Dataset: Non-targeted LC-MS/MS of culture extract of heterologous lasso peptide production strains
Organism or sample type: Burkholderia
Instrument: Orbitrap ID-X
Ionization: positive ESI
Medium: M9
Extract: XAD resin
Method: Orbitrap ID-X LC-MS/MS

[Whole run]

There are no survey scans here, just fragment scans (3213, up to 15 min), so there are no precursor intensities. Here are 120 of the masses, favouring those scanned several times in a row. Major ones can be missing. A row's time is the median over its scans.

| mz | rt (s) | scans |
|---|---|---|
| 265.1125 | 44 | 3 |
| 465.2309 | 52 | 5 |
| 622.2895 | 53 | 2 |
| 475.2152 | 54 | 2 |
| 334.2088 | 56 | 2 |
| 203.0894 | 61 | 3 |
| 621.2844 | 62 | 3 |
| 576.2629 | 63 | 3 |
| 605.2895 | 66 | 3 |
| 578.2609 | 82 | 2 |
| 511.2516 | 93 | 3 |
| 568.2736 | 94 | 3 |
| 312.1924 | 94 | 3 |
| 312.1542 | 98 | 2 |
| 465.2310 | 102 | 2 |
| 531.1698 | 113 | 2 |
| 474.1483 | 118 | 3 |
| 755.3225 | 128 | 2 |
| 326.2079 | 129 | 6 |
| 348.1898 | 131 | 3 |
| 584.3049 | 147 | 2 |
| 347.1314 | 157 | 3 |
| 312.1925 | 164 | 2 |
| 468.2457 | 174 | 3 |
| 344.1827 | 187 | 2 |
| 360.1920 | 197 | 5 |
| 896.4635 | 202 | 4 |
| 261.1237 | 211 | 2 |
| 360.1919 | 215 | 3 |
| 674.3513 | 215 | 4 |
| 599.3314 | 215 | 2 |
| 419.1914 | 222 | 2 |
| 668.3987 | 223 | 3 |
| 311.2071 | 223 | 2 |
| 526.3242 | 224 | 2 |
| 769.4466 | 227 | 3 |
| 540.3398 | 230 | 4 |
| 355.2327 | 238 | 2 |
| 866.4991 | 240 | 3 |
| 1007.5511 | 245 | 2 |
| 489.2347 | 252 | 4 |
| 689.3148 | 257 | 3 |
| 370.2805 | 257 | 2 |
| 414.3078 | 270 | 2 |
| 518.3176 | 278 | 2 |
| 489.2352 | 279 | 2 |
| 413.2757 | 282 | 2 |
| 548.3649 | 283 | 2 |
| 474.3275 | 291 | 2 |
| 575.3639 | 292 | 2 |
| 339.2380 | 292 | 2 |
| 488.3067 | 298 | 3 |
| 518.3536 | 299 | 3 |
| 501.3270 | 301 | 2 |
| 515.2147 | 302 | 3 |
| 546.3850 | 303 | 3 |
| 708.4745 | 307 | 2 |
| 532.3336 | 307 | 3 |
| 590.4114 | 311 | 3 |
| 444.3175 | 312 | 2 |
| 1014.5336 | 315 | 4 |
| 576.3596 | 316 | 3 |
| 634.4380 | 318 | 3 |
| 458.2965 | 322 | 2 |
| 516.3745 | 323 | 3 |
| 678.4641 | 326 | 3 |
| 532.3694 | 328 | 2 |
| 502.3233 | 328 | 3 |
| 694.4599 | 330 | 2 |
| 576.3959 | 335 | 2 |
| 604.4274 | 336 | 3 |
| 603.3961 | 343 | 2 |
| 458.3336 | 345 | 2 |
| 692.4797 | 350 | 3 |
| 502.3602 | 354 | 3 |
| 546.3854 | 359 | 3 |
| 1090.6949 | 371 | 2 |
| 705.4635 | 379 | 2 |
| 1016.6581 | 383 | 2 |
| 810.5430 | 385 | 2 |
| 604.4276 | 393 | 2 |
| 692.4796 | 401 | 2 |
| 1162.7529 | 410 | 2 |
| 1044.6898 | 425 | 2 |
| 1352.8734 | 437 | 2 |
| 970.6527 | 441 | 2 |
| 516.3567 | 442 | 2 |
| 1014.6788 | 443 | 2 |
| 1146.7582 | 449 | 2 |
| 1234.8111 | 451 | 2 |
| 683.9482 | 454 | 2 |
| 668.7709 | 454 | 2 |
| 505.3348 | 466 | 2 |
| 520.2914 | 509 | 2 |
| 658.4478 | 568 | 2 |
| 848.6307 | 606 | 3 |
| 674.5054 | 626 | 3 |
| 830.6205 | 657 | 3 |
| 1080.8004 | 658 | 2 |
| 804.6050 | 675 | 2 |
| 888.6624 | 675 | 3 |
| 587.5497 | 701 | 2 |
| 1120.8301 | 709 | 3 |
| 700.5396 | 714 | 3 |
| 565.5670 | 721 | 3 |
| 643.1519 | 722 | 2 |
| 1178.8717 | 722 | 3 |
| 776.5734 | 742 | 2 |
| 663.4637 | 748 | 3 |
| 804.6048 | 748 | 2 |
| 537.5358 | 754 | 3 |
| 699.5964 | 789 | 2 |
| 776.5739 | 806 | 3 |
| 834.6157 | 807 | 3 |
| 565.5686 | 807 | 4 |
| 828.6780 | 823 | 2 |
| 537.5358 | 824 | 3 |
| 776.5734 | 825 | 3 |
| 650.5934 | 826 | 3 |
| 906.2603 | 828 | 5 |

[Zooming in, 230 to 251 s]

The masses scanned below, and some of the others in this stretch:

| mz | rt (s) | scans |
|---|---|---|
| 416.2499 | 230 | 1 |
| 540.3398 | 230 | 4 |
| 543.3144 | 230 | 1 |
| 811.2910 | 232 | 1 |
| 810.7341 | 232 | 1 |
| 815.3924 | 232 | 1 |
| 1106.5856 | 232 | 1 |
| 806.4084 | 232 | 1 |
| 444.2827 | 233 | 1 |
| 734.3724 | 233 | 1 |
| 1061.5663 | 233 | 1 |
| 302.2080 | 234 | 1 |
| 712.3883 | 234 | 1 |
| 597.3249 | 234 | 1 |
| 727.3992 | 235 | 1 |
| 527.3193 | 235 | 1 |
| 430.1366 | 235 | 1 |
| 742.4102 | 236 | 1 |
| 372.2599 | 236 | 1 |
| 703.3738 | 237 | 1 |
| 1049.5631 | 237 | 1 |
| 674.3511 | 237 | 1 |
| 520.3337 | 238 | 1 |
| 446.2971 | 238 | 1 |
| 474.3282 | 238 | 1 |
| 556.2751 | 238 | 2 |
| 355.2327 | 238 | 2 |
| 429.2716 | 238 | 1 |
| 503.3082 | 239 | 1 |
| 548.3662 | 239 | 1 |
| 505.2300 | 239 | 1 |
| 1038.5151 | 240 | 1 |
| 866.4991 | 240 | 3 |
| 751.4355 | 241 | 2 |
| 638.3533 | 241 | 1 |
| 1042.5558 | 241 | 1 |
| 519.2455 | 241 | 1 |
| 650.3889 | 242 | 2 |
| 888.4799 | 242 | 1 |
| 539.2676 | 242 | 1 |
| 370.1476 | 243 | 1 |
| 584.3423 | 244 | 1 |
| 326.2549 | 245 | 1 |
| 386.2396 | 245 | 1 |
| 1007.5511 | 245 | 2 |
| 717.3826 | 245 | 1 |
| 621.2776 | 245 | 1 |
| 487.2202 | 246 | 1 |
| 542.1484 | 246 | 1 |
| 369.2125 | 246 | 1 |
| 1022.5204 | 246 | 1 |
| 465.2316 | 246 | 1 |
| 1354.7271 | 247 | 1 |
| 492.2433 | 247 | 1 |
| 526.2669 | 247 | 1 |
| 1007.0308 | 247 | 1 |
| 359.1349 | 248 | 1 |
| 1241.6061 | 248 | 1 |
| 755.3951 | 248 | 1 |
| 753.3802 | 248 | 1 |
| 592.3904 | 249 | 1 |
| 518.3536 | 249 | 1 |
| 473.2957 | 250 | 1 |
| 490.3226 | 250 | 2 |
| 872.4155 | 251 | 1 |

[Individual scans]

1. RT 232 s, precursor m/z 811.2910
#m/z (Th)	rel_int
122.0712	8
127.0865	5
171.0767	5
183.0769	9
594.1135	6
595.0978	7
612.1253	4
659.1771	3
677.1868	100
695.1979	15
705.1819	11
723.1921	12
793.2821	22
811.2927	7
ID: Small ions: 127.0865 C6H11N2O+, 122.0712 C6H8N3+.

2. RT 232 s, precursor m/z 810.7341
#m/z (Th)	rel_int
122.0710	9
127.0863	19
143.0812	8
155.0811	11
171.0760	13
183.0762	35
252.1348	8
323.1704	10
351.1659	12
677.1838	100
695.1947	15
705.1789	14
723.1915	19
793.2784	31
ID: Small ions: 171.0760 C7H11N2O3+, 155.0811 C7H11N2O2+, 143.0812 C6H11N2O2+, 127.0863 C6H11N2O+, 122.0710 C6H8N3+.

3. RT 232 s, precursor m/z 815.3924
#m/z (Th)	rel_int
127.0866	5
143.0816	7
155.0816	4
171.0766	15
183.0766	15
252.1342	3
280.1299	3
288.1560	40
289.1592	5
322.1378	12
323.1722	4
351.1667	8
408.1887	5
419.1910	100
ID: C36H56N8NaO12+; most likely C18H28N4O6 as [2M+Na]+. No structure assigned. Class: Polypeptides. This ion alone may not settle the call.
Peaks: 127.0866 C6H11N2O+ | 143.0816 C6H11N2O2+ | 171.0766 C7H11N2O3+ | 183.0766 C8H11N2O3+

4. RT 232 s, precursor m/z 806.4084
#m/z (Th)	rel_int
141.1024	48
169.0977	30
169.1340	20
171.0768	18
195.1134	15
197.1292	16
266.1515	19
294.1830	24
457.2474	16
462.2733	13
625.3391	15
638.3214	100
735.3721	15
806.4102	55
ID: Small ions: 171.0768 C7H11N2O3+, 169.1340 C9H17N2O+, 169.0977 C8H13N2O2+, 141.1024 C7H13N2O+.

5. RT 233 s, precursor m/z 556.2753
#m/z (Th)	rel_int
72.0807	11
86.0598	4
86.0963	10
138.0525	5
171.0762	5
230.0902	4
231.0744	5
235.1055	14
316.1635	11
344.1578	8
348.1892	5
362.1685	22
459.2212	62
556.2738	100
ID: C26H39N5NaO7+; most likely C26H39N5O7 as [M+Na]+. No structure assigned. Class: Polypeptides.
Ranked candidates for C26H39N5O7 [M+Na]+: CCC(C)C(NC(=O)C1CCCN1C(=O)C1CCC(=O)N1)C(=O)N1CCCC1C(=O)N1CCCC1C(=O)O (in silico), p=0.09 | CC(C)CC(NC(=O)C1CCCN1C(=O)C1CCC(=O)N1)C(=O)N1CCCC1C(=O)N1CCCC1C(=O)O (in silico), p=0.04 | other, p=0.87
Peaks: 72.0807 C4H10N+ | 86.0598 C4H8NO+ | 86.0963 C5H12N+ | 138.0525 C5H9NNaO2+ | 171.0762 C7H11N2O3+ | 230.0902 C10H13N3NaO2+ | 231.0744 C10H12N2NaO3+ | 235.1055 C10H16N2NaO3+ | 316.1635 C15H23N3NaO3+ | 344.1578 C16H23N3NaO4+ | 348.1892 C16H27N3NaO4+ | 362.1685 C16H25N3NaO5+ (C10H14N2O2 lost) | 459.2212 C21H32N4NaO6+ (C5H7NO lost) | 556.2738 precursor

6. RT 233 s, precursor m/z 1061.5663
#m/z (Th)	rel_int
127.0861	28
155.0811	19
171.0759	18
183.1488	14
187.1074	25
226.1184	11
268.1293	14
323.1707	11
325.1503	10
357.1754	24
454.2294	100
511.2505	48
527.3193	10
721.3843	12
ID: Small ions: 171.0759 C7H11N2O3+, 155.0811 C7H11N2O2+, 127.0861 C6H11N2O+.

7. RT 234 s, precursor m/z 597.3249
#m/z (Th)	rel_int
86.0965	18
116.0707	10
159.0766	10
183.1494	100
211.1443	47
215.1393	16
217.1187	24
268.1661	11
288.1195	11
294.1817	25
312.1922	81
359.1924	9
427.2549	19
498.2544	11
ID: Candidate ion formulas, none certain: C27H45N6O9+, score 0.77. Top candidate: [M+H]+ of C27H44N6O9. Assuming C27H45N6O9+: fragments: 498.2544 C22H36N5O8+, 427.2549 C20H35N4O6+, 359.1924 C15H27N4O6+, 312.1922 C15H26N3O4+, 294.1817 C15H24N3O3+, 288.1195 C11H18N3O6+, 268.1661 C13H22N3O3+, 215.1393 C10H19N2O3+, 211.1443 C11H19N2O2+, 183.1494 C10H19N2O+, 159.0766 C6H11N2O3+, 116.0707 C5H10NO2+, 86.0965 C5H12N+.

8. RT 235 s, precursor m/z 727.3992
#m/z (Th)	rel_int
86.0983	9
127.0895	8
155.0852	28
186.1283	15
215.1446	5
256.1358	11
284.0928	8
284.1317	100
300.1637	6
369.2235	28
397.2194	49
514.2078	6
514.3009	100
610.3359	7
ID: C32H55N8O11+; most likely C32H54N8O11 as [M+H]+. No structure assigned. Class: Carboxylic acids and derivatives. A better scan would help confirm this.
Peaks: 155.0852 C12H11+ | 186.1283 C13H16N+ | 610.3359 C31H44N7O6+

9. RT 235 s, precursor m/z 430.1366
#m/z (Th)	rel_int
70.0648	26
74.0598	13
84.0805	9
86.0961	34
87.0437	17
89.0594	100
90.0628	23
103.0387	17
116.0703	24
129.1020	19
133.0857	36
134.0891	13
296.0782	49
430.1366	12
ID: C19H20N5O7+; most likely C19H19N5O7 as [M+H]+. No structure assigned. Class: Pteridines and derivatives. A better scan would help confirm this.
Ranked candidates for C19H19N5O7 [M+H]+: O=c1[nH]c(=O)c2nc(-c3c[nH]c4ccccc34)c(=O)n(CC(O)C(O)C(O)CO)c2[nH]1, p=0.37 | other, p=0.63
Peaks: 70.0648 C4H8N+ | 74.0598 C3H8NO+ | 84.0805 C5H10N+ | 86.0961 C5H12N+ | 87.0437 C4H7O2+ | 89.0594 C4H9O2+ | 103.0387 C4H7O3+ | 116.0703 C5H10NO2+ | 129.1020 C6H13N2O+ | 296.0782 C14H10N5O3+ (C5H10O4 lost) | 430.1366 precursor

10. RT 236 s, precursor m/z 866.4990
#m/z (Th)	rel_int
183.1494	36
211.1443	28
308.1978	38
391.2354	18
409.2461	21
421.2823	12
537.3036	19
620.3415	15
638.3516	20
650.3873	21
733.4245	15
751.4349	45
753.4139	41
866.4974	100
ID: [M+H]+ of C40H67N9O12; a weak lead is CCC(C)C(N)C(=O)N1CCCC1C(=O)N1CCCC1C(=O)NC(CC(C)C)C(=O)NC(C(=O)NC(CCC(N)=O)C(=O)NC(C(=O)N1CCCC1C(=O)O)C(C)O)C(C)O or something close to it. Class: Polypeptides.
Ranked candidates for C40H67N9O12 [M+H]+: CCC(C)C(N)C(=O)N1CCCC1C(=O)N1CCCC1C(=O)NC(CC(C)C)C(=O)NC(C(=O)NC(CCC(N)=O)C(=O)NC(C(=O)N1CCCC1C(=O)O)C(C)O)C(C)O, p=0.10 | other, p=0.90
Peaks: 183.1494 C10H19N2O+ | 211.1443 C11H19N2O2+ | 308.1978 C16H26N3O3+ | 391.2354 C21H27N8+ | 409.2461 C21H29N8O+ | 733.4245 C35H57N8O9+ (C5H11NO3 lost) | 751.4349 C35H59N8O10+ (C5H9NO2 lost) | 753.4139 C34H57N8O11+ (C6H11NO lost) | 866.4974 precursor

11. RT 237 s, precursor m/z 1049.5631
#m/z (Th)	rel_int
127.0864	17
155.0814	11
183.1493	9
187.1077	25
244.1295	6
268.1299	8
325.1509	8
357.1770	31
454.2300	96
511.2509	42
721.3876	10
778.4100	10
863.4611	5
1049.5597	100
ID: Small ions: 155.0814 C7H11N2O2+, 127.0864 C6H11N2O+.

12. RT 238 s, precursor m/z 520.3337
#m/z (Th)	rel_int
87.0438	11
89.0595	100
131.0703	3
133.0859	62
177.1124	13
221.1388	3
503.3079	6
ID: undecaethylene glycol, C22H46O12, [M+NH4]+, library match (level 2). SMILES OCCOCCOCCOCCOCCOCCOCCOCCOCCOCCOCCO. (Organic oxygen compounds > Organooxygen compounds).
Peaks: 87.0438 C4H7O2+ | 89.0595 C4H9O2+ | 131.0703 C6H11O3+ | 221.1388 C10H21O5+ | 503.3079 C22H47O12+ (NH3 lost)

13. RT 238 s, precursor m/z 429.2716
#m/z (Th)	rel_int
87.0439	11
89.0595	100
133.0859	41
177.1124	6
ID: C19H41O10+; most likely C19H40O10 as [M+H]+. No structure assigned. Class: Organooxygen compounds.
Ranked candidates for C19H40O10 [M+H]+: CC(O)COCCOCCOCCOCCOCCOCCOCCOCCO, p=0.13 | CC(CO)OCCOCCOCCOCCOCCOCCOCCOCCO (in silico), p=0.06 | OCCCOCCOCCOCCOCCOCCOCCOCCOCCO (in silico), p=0.04 | nonaethylene glycol monomethyl ether, COCCOCCOCCOCCOCCOCCOCCOCCOCCO, p=0.04 | other, p=0.73
Peaks: 87.0439 C4H7O2+ | 89.0595 C4H9O2+

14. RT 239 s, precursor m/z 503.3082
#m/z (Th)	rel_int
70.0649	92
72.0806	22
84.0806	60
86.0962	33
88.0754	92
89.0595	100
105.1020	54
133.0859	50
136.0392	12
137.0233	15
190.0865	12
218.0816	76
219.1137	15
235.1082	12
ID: Elutes with scan 12, and the two masses fit one molecule, C22H46O12, as [M+NH4]+ there and [M+H]+ here. Without that clue: Small ions: 105.1020 C4H13N2O+, 89.0595 C4H9O2+, 88.0754 C4H10NO+, 86.0962 C5H12N+, 84.0806 C5H10N+, 72.0806 C4H10N+, 70.0649 C4H8N+. Candidate ion formulas, none certain: C23H43N4O8+, score 0.31.

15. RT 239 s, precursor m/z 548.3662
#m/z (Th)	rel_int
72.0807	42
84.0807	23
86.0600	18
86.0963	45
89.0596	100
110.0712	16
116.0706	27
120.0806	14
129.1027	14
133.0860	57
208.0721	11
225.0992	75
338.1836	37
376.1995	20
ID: Small ions: 129.1027 C6H13N2O+, 120.0806 C8H10N+, 116.0706 C5H10NO2+, 110.0712 C5H8N3+, 89.0596 C4H9O2+, 86.0963 C5H12N+, 86.0600 C4H8NO+, 84.0807 C5H10N+, 72.0807 C4H10N+.

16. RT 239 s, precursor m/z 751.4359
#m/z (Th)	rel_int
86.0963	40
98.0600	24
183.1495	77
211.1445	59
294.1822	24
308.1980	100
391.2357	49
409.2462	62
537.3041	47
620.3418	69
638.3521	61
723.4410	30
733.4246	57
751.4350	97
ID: C35H59N8O10+; most likely C35H58N8O10 as [M+H]+. No structure assigned.
Peaks: 86.0963 C5H12N+ | 98.0600 C5H8NO+ | 183.1495 C10H19N2O+ | 211.1445 C11H19N2O2+ | 294.1822 C15H24N3O3+ | 391.2357 C21H27N8+ | 409.2462 C21H29N8O+ | 638.3521 C29H48N7O9+ (C6H11NO lost) | 723.4410 C34H59N8O9+ (CO lost) | 733.4246 C35H57N8O9+ (H2O lost) | 751.4350 precursor

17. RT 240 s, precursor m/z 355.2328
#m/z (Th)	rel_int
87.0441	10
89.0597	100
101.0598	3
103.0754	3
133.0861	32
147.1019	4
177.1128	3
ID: C16H35O8+; most likely C16H34O8 as [M+H]+. No structure assigned. Class: Organooxygen compounds.
Ranked candidates for C16H34O8 [M+H]+: COCCOCCOCCOCCOCCOCCOCCOC, p=0.23 | COCCOCCOCCOCCOCCOCCOCCCO, p=0.05 | other, p=0.72
Peaks: 87.0441 C4H7O2+ | 89.0597 C4H9O2+

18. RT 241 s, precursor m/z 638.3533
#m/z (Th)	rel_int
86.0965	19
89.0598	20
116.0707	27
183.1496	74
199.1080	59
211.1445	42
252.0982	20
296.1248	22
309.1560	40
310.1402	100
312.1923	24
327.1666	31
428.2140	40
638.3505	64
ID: Small ions: 116.0707 C5H10NO2+, 89.0598 C4H9O2+, 86.0965 C5H12N+.

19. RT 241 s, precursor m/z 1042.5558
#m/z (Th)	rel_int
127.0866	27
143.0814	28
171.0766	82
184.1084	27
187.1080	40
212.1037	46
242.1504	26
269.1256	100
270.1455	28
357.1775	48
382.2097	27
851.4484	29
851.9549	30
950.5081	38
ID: Small ions: 171.0766 C7H11N2O3+, 143.0814 C6H11N2O2+, 127.0866 C6H11N2O+.

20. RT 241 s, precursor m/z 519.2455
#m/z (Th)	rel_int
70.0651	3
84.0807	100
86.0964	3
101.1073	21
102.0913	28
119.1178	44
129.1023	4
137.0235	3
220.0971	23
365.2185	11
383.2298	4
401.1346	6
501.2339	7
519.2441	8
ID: Ion formula probably C23H36N4NaO8+. This ion alone may not settle the call.
Peaks: 84.0807 C5H10N+ | 101.1073 C5H13N2+ | 102.0913 C5H12NO+ | 119.1178 C5H15N2O+ | 220.0971 C12H14NO3+ | 365.2185 C18H29N4O4+ (C5H7NaO4 lost) | 519.2441 precursor

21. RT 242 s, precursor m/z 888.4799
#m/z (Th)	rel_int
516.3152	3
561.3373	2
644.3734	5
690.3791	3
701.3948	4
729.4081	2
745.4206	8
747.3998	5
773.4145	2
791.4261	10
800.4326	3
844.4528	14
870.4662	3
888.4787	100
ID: Elutes with scan 10, and together they fit one molecule, C40H67N9O12, as [M+H]+ there and [M+Na]+ here. So this ion is probably C40H67N9NaO12+.
Peaks: 745.4206 C34H58N8NaO9+ (C6H9NO3 lost) | 747.3998 C33H56N8NaO10+ (C7H11NO2 lost) | 773.4145 C35H58N8NaO10+ (C5H9NO2 lost) | 791.4261 C35H60N8NaO11+ (C5H7NO lost) | 800.4326 C38H58N9O10+ | 844.4528 C38H63N9NaO11+ (C2H4O lost) | 888.4787 precursor

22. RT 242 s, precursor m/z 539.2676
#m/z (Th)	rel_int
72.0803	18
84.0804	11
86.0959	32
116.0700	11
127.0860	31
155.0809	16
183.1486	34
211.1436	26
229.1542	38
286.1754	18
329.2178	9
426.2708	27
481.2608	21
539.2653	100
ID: Small ions: 86.0959 C5H12N+, 84.0804 C5H10N+, 72.0803 C4H10N+.

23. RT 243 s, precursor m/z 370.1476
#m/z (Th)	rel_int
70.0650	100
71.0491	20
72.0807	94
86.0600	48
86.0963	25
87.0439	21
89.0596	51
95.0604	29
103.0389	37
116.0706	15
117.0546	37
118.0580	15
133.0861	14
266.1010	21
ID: Small ions: 117.0546 C5H9O3+, 116.0706 C5H10NO2+, 103.0389 C4H7O3+, 95.0604 C5H7N2+, 89.0596 C4H9O2+, 87.0439 C4H7O2+, 86.0963 C5H12N+, 86.0600 C4H8NO+, 72.0807 C4H10N+, 71.0491 C4H7O+, 70.0650 C4H8N+. Candidate ion formulas, none certain: C13H20N7O6+, score 0.08.

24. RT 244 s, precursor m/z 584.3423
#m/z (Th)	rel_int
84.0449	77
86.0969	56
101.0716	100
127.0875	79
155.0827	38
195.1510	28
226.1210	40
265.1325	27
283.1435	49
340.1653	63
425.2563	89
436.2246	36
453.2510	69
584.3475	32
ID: Small ions: 86.0969 C5H12N+, 84.0449 C4H6NO+.

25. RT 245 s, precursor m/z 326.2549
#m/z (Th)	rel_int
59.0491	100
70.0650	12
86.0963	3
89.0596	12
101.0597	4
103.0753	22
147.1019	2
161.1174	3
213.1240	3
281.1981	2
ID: Ion formula probably C15H36NO6+.
Peaks: 59.0491 C3H7O+ | 89.0596 C4H9O2+ | 101.0597 C5H9O2+ | 103.0753 C5H11O2+

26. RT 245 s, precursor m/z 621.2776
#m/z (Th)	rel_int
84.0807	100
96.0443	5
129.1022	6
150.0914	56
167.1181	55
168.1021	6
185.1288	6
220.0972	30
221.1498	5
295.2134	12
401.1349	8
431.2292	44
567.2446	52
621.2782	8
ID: Mass differences fit 3 H2O to 567.2446. Small ions: 168.1021 C9H14NO2+, 167.1181 C9H15N2O+, 150.0914 C9H12NO+, 129.1022 C6H13N2O+, 96.0443 C5H6NO+, 84.0807 C5H10N+. Candidate ion formulas, none certain: C29H41N4O11+, score 0.17.

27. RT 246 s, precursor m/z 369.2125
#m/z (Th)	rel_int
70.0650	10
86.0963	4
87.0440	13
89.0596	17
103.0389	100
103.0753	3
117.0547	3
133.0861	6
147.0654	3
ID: Small ions: 103.0389 C4H7O3+, 89.0596 C4H9O2+, 87.0440 C4H7O2+, 70.0650 C4H8N+.

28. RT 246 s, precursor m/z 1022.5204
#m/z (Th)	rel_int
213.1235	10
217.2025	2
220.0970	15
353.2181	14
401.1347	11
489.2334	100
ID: Ion formula probably C50H72N9O14+. This ion alone may not settle the call.
Peaks: 213.1235 C10H17N2O3+ | 220.0970 C12H14NO3+

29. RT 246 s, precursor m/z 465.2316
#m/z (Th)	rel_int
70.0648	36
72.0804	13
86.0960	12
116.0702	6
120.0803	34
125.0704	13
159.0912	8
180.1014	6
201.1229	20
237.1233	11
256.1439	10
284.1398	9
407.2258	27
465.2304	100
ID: Small ions: 159.0912 C10H11N2+, 120.0803 C8H10N+, 116.0702 C5H10NO2+, 86.0960 C5H12N+, 72.0804 C4H10N+, 70.0648 C4H8N+.

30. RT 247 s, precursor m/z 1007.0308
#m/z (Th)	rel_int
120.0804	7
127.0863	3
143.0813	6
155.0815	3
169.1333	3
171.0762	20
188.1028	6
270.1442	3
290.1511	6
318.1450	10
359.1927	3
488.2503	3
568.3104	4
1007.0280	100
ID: Small ions: 171.0762 C7H11N2O3+, 169.1333 C9H17N2O+, 155.0815 C7H11N2O2+, 143.0813 C6H11N2O2+, 127.0863 C6H11N2O+, 120.0804 C8H10N+.

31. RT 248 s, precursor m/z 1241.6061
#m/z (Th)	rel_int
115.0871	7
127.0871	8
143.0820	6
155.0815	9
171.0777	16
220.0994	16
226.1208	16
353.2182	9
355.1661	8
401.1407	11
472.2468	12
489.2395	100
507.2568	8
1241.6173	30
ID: Small ions: 155.0815 C7H11N2O2+, 143.0820 C6H11N2O2+, 127.0871 C6H11N2O+, 115.0871 C5H11N2O+.

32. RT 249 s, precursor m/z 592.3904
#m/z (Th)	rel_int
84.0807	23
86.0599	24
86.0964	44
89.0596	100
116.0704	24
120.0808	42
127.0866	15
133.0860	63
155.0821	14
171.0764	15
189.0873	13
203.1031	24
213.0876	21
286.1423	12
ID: Small ions: 171.0764 C7H11N2O3+, 155.0821 C7H11N2O2+, 127.0866 C6H11N2O+, 120.0808 C8H10N+, 116.0704 C5H10NO2+, 89.0596 C4H9O2+, 86.0964 C5H12N+, 86.0599 C4H8NO+, 84.0807 C5H10N+.

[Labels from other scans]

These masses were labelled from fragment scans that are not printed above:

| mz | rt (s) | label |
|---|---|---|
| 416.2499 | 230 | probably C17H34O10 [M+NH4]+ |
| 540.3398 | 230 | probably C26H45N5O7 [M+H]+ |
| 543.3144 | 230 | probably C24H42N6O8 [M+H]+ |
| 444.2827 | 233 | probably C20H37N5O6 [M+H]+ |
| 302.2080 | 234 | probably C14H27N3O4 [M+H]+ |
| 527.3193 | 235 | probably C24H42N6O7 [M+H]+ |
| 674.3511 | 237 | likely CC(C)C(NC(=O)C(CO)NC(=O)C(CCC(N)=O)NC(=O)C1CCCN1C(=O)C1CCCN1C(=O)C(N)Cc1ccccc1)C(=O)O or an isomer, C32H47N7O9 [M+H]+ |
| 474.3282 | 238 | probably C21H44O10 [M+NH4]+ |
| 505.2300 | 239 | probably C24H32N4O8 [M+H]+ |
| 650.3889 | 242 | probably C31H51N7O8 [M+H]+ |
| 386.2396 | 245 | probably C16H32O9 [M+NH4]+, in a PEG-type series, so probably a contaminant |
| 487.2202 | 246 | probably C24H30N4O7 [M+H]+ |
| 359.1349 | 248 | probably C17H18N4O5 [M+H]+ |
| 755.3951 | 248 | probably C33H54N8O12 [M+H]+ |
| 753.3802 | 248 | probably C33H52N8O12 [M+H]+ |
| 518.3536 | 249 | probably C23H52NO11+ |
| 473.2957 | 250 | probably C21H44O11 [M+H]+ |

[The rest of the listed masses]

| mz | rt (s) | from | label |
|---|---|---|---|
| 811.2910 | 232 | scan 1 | no label |
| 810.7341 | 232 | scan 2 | no label |
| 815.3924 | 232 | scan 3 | probably C18H28N4O6 [2M+Na]+ |
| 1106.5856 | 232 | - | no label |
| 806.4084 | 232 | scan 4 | no label |
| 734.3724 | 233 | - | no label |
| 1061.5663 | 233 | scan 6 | no label |
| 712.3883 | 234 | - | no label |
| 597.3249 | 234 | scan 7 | no label |
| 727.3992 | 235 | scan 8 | probably C32H54N8O11 [M+H]+ |
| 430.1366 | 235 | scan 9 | probably C19H19N5O7 [M+H]+ |
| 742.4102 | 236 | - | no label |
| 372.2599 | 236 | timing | probably [M+NH4]+ of the molecule that gives 355.2327 (C16H34O8), in a PEG-type series, so probably a contaminant |
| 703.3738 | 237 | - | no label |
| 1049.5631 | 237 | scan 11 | no label |
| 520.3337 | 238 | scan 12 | putatively undecaethylene glycol, C22H46O12 [M+NH4]+, usually a lab contaminant |
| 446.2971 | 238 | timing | probably [M+NH4]+ of the molecule that gives 429.2716 (C19H40O10) |
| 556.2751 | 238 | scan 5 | probably C26H39N5O7 [M+Na]+ |
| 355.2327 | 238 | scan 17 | probably C16H34O8 [M+H]+, in a PEG-type series, so probably a contaminant |
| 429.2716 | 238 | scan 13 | probably C19H40O10 [M+H]+ |
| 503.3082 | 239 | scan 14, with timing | probably [M+H]+ of the molecule that gives 520.3337 (putatively undecaethylene glycol), usually a lab contaminant |
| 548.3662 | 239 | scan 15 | no label |
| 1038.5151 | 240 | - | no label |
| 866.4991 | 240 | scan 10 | tentatively CCC(C)C(N)C(=O)N1CCCC1C(=O)N1CCCC1C(=O)NC(CC(C)C)C(=O)NC(C(=O)NC(CCC(N)=O)C(=O)NC(C(=O)N1CCCC1C(=O)O)C(C)O)C(C)O or an isomer, C40H67N9O12 [M+H]+ |
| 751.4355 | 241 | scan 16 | probably C35H58N8O10 [M+H]+ |
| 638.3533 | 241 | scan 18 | no label |
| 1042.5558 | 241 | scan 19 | no label |
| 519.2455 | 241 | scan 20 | tentatively C23H36N4NaO8+ |
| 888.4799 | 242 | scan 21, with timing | probably [M+Na]+ of the molecule that gives 866.4991 (C40H67N9O12) |
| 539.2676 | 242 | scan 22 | no label |
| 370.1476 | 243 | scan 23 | no label |
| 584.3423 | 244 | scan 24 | no label |
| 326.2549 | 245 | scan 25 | tentatively C15H36NO6+ |
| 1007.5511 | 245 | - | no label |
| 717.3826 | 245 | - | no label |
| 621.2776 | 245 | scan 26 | no label |
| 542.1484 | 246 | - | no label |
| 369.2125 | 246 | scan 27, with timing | probably [M+H]+ of the molecule that gives 386.2396 (C16H32O9), in a PEG-type series, so probably a contaminant |
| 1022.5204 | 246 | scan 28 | tentatively C50H72N9O14+ |
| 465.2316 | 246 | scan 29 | no label |
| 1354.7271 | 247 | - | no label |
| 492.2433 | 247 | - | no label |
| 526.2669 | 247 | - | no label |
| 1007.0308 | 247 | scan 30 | no label |
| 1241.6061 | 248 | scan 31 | no label |
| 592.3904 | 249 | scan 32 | no label |
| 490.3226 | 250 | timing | probably [M+NH4]+ of the molecule that gives 473.2957 (C21H44O11) |
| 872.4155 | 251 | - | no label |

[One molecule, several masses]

- At 238 s, 2 masses probably come from one molecule, putatively undecaethylene glycol (C22H46O12), usually a lab contaminant: 520.3337 [M+NH4]+ and 503.3082 [M+H]+.
- At 238 s, 2 masses probably come from one molecule, C16H34O8, in a PEG-type series, so probably a contaminant: 355.2327 [M+H]+ and 372.2599 [M+NH4]+.
- At 238 s, 2 masses probably come from one molecule, C19H40O10: 429.2716 [M+H]+ and 446.2971 [M+NH4]+.
- At 240 s, 2 masses probably come from one molecule, tentatively CCC(C)C(N)C(=O)N1CCCC1C(=O)N1CCCC1C(=O)NC(CC(C)C)C(=O)NC(C(=O)NC(CCC(N)=O)C(=O)NC(C(=O)N1CCCC1C(=O)O)C(C)O)C(C)O or an isomer (C40H67N9O12): 866.4991 [M+H]+ and 888.4799 [M+Na]+.
- At 245 s, 2 masses probably come from one molecule, C16H32O9, in a PEG-type series, so probably a contaminant: 386.2396 [M+NH4]+ and 369.2125 [M+H]+.
- At 250 s, 2 masses probably come from one molecule, C21H44O11: 473.2957 [M+H]+ and 490.3226 [M+NH4]+.